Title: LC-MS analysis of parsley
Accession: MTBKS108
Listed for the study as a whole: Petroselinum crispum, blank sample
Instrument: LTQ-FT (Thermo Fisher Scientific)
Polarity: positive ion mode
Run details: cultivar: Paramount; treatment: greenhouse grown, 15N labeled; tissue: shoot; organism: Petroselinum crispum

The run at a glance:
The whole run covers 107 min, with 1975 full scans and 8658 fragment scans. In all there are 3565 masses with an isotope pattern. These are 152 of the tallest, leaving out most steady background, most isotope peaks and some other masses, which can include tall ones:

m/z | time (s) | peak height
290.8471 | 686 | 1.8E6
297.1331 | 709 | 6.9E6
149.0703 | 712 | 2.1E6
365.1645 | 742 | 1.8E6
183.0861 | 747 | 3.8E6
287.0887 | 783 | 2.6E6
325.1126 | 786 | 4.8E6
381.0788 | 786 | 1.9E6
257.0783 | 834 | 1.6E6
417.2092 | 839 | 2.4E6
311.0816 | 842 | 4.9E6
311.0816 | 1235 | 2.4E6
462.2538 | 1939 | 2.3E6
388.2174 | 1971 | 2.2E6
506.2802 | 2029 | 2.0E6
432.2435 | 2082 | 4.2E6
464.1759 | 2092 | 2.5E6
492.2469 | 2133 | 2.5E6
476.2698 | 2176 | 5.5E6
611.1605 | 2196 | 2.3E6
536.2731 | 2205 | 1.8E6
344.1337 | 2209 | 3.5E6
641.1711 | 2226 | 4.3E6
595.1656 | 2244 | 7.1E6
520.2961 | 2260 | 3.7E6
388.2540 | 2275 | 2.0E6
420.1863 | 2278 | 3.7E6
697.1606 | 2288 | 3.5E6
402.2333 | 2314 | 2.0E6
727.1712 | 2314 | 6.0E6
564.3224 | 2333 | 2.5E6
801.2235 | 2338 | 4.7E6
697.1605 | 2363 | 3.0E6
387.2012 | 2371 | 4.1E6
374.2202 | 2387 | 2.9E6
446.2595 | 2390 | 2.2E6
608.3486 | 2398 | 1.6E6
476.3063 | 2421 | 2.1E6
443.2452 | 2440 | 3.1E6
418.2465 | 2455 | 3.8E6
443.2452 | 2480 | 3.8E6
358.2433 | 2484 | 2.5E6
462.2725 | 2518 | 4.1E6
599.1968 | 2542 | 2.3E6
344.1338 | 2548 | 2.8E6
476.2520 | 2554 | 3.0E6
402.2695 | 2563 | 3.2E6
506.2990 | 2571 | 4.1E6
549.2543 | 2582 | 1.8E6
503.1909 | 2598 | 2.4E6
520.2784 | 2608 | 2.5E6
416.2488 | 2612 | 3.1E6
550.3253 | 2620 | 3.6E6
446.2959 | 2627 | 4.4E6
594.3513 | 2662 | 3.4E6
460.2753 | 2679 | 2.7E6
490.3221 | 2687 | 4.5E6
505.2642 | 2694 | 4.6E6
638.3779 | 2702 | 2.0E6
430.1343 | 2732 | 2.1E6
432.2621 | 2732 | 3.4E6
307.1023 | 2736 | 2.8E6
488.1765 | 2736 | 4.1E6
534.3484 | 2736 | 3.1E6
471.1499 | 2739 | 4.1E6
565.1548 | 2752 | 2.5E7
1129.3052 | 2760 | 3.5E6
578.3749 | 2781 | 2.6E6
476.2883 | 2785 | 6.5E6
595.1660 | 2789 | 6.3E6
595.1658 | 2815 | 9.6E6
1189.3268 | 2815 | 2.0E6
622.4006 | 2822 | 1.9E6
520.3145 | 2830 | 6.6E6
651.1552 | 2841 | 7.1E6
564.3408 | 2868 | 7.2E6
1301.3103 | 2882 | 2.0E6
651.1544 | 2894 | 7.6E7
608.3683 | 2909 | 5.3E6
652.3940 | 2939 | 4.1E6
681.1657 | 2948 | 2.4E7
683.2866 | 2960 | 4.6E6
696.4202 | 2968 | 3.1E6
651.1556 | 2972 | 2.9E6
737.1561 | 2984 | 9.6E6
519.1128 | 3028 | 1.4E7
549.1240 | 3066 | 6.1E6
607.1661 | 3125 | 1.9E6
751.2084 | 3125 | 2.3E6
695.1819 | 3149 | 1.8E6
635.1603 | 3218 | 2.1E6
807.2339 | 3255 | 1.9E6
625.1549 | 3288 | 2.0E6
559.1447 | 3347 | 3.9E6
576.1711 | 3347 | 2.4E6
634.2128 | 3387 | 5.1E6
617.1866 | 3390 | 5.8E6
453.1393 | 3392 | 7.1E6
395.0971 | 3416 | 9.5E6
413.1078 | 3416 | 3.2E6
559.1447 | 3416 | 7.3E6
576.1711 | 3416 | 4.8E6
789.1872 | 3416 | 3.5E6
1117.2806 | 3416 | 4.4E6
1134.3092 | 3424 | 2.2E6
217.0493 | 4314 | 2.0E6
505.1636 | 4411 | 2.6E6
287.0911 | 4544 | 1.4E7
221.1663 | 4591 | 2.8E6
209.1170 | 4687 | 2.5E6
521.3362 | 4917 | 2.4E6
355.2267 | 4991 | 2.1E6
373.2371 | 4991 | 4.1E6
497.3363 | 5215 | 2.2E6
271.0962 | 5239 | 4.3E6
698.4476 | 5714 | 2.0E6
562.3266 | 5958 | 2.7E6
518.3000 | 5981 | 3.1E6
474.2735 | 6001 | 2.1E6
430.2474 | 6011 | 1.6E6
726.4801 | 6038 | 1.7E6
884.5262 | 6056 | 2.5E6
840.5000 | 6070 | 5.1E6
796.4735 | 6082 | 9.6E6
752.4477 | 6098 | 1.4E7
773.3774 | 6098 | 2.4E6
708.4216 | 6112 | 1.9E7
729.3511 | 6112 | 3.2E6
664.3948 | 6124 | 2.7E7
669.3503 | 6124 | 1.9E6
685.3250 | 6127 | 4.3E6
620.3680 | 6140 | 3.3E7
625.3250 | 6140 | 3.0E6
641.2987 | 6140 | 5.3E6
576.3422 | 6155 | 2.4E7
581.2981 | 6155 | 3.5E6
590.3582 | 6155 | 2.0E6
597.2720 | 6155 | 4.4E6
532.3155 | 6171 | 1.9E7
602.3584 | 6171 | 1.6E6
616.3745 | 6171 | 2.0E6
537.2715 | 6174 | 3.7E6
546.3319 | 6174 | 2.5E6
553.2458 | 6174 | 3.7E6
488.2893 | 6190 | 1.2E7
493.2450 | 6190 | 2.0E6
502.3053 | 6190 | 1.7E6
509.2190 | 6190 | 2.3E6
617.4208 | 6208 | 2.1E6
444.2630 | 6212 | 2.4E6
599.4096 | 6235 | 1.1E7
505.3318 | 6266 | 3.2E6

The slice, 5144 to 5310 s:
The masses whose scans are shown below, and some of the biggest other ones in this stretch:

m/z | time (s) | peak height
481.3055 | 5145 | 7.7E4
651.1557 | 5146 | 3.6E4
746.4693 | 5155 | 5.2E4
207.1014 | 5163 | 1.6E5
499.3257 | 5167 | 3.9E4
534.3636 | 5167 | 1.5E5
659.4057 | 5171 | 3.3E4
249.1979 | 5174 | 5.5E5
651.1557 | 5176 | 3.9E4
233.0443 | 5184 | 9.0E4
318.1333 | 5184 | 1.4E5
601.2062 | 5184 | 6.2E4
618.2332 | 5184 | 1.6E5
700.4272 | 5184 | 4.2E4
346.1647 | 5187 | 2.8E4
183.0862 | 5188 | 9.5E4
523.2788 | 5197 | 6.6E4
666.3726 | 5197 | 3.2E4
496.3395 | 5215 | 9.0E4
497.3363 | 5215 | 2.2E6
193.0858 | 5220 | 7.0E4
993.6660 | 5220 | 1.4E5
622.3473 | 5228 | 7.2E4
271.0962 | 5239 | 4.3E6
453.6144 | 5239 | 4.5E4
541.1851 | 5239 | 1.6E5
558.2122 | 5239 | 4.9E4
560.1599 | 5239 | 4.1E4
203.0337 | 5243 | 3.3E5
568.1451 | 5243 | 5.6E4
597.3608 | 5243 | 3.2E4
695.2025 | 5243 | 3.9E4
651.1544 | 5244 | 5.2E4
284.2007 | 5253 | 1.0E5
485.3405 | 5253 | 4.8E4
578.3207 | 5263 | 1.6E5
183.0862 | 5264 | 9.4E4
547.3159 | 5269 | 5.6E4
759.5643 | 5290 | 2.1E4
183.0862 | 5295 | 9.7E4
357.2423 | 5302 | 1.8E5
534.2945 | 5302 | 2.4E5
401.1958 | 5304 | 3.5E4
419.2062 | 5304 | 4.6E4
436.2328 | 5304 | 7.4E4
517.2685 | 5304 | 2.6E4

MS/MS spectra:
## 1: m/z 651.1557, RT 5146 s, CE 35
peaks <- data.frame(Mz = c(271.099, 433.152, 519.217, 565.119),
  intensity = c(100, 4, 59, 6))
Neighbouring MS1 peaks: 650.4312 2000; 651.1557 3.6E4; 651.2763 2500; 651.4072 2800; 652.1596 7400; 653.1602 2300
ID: Formula candidates: C21H37N2O17P2+, score 0.52. If right, neutral C21H36N2O17P2, [M+H]+. Under C21H37N2O17P2+: peaks explained: 565.119 C17H31N2O15P2+, 433.152 C19H31O7P2+. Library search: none.

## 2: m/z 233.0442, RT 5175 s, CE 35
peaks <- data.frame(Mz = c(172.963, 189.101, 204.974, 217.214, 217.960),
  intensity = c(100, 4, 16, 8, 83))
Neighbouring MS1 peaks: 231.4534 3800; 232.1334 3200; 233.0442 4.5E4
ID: Reads as inorganic or metal-containing ion. (p = 0.65)

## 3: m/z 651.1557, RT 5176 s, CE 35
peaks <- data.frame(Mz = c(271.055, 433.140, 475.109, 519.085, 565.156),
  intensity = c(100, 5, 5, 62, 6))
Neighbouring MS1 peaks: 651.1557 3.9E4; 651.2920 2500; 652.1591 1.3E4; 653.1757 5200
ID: Tentative composition C29H31O17+. (p = 0.52).
Possible structures (probability):
0.14 Malonylapiin, O=C(O)CC(=O)OCC1OC(Oc2cc(O)c3c(=O)cc(-c4ccc(O)cc4)oc3c2)C(OC2OCC(O)(CO)C2O)C(O)C1O as [M+H]+
0.03 O=C(O)CC(=O)OCC1OC(Oc2cc3c(O)cc(O)cc3[o+]c2-c2ccc(O)cc2)C(OC2OCC(O)C(O)C2O)C(O)C1O as [M]+
0.83 other
Annotated peaks:
565.156 C26H29O14+ (loss of C3H2O3)
475.109 C19H23O14+ (loss of C10H8O3)

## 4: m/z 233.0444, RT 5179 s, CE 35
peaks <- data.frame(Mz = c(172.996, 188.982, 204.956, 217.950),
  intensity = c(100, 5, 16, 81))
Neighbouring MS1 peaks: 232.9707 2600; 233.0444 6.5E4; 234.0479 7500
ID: Reads as inorganic or metal-containing ion. This scan alone may not settle the call. (p = 0.78)

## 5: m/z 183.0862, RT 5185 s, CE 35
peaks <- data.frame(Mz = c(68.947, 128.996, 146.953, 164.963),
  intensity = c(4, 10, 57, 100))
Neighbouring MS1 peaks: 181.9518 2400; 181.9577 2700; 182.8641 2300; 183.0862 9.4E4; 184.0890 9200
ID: Tentative composition C6H15O6+. Much of the strong signal is not assigned to this ion.

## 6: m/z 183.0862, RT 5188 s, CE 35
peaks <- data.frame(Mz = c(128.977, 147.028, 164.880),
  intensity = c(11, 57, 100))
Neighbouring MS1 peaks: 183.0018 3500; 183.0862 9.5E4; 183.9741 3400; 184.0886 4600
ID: Tentative composition C6H15O6+. Much of the strong signal is not assigned to this ion.

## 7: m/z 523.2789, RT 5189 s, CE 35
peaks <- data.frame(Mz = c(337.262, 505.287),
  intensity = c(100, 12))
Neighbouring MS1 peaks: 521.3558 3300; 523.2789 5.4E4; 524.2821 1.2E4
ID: Formula candidates: C22H43N4O8S+, score 0.23. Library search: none.

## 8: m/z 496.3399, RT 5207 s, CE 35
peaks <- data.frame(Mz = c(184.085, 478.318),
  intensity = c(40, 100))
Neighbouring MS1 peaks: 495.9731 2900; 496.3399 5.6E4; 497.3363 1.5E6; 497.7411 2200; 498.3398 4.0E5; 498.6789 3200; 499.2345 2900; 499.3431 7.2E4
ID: Tentative composition C24H51NO7P+. Much of the strong signal is not assigned to this ion.

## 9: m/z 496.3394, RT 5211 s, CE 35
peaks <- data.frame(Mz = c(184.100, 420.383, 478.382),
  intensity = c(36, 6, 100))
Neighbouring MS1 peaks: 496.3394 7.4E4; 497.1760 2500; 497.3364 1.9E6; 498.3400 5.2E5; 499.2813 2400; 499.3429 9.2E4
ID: Tentative composition C24H51NO7P+. Much of the strong signal is not assigned to this ion.

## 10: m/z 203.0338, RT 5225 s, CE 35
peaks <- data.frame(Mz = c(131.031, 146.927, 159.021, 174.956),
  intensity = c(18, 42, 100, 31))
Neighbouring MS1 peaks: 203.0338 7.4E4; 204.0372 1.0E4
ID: Tentative composition C11H7O4+. This scan alone may not settle the call. Much of the strong signal is not assigned to this ion.

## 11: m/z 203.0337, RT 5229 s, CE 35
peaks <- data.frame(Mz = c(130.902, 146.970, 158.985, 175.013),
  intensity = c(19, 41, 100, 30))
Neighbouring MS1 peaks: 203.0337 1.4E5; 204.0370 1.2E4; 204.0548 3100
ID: Reads as inorganic or metal-containing ion. (p = 0.65)

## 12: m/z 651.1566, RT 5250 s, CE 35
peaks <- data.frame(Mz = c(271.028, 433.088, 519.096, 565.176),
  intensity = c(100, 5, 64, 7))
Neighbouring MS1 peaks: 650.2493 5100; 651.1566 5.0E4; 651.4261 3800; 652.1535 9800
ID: Formula candidates: C21H37N2O17P2+, score 0.30. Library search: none.

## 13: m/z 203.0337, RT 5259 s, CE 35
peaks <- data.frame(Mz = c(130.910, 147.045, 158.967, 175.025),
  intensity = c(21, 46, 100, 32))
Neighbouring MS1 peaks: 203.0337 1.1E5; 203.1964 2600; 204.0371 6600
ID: Reads as inorganic or metal-containing ion. This scan alone may not settle the call. (p = 0.78)

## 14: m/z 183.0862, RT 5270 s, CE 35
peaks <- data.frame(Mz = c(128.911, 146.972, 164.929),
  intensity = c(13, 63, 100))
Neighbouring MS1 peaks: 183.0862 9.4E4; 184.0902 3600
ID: Tentative composition C6H15O6+. Much of the strong signal is not assigned to this ion.

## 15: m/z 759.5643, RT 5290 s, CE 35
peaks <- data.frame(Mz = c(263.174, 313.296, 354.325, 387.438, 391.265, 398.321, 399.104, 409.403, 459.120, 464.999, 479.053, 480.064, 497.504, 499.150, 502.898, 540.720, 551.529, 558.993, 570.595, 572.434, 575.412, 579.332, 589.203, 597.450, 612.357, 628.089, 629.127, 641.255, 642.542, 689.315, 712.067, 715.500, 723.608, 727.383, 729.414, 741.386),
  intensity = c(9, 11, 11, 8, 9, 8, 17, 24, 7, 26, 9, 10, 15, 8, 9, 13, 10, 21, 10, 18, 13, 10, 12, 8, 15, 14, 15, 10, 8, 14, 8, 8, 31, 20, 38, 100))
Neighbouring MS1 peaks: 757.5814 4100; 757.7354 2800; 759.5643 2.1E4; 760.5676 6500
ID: Tentative composition C41H80N2O8P+. Much of the strong signal is not assigned to this ion.

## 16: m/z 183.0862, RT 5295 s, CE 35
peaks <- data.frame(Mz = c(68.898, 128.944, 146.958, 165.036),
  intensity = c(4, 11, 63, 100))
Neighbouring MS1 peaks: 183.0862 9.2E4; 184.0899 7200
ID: Tentative composition C6H15O6+. Much of the strong signal is not assigned to this ion.

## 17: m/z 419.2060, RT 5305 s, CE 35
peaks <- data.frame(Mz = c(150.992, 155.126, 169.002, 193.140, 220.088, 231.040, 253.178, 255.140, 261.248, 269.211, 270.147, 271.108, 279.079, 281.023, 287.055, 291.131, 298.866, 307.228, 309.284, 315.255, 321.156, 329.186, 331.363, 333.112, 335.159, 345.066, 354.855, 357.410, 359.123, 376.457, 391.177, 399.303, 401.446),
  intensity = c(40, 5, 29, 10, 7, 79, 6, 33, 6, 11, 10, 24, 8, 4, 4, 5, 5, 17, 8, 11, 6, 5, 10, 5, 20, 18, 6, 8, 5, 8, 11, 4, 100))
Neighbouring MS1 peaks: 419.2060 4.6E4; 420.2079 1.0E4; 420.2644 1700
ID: Tentative composition C23H31O7+. Much of the strong signal is not assigned to this ion.

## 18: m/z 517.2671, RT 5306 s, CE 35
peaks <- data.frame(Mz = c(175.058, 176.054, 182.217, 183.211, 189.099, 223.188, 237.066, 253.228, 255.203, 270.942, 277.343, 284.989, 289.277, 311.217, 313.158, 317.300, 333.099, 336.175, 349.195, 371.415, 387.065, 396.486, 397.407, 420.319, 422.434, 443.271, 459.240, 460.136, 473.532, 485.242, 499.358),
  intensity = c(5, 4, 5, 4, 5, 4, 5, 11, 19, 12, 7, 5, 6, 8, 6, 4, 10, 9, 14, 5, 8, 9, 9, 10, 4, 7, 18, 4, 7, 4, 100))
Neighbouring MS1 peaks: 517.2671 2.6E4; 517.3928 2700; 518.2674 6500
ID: Tentative composition C29H36F3N2O3+. Much of the strong signal is not assigned to this ion.

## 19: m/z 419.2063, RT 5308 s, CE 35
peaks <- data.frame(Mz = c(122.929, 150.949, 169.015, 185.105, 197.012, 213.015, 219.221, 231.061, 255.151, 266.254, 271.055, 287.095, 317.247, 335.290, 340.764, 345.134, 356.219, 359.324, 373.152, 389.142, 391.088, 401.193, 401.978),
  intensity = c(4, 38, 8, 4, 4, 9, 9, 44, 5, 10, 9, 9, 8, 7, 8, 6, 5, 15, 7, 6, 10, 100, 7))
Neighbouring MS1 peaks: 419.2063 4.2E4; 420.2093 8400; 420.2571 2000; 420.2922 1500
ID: Tentative composition C23H31O7+. Much of the strong signal is not assigned to this ion.

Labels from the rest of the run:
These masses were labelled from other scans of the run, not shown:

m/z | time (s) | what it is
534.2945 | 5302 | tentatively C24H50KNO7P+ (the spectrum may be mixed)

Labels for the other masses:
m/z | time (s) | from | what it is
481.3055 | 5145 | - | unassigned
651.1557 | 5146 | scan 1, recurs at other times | unassigned (perhaps background, or a peak's tail)
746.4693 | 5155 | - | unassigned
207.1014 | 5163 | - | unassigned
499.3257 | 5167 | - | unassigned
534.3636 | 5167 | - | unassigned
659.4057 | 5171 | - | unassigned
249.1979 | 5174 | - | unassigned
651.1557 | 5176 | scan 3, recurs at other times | tentatively C29H31O17+ (perhaps background, or a peak's tail)
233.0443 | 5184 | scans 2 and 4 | probably an inorganic or metal-containing ion
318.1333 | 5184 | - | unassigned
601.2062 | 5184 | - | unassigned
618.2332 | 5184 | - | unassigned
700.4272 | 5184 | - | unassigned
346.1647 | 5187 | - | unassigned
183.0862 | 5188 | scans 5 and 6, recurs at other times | tentatively C6H15O6+ (the spectrum may be mixed) (perhaps background, or a peak's tail)
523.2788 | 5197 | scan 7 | unassigned
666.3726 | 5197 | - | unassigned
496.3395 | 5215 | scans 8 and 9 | tentatively C24H51NO7P+ (the spectrum may be mixed)
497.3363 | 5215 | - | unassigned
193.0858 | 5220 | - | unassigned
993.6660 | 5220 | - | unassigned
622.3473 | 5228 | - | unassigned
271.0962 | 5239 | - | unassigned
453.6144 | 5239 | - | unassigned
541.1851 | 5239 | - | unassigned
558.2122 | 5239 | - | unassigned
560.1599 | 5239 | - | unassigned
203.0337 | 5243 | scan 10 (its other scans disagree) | tentatively C11H7O4+ (the spectrum may be mixed)
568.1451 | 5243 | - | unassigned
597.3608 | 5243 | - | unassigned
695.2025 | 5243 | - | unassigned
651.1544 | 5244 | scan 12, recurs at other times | unassigned (perhaps background, or a peak's tail)
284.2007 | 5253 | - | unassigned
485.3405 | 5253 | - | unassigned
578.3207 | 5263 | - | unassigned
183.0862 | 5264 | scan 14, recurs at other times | tentatively C6H15O6+ (the spectrum may be mixed) (perhaps background, or a peak's tail)
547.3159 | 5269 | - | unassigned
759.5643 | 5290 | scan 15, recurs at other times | tentatively C41H80N2O8P+ (the spectrum may be mixed) (perhaps background, or a peak's tail)
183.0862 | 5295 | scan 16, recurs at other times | tentatively C6H15O6+ (the spectrum may be mixed) (perhaps background, or a peak's tail)
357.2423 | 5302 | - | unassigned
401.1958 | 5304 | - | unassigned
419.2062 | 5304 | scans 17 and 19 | tentatively C23H31O7+ (the spectrum may be mixed)
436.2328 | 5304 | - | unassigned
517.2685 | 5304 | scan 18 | tentatively C29H36F3N2O3+ (the spectrum may be mixed)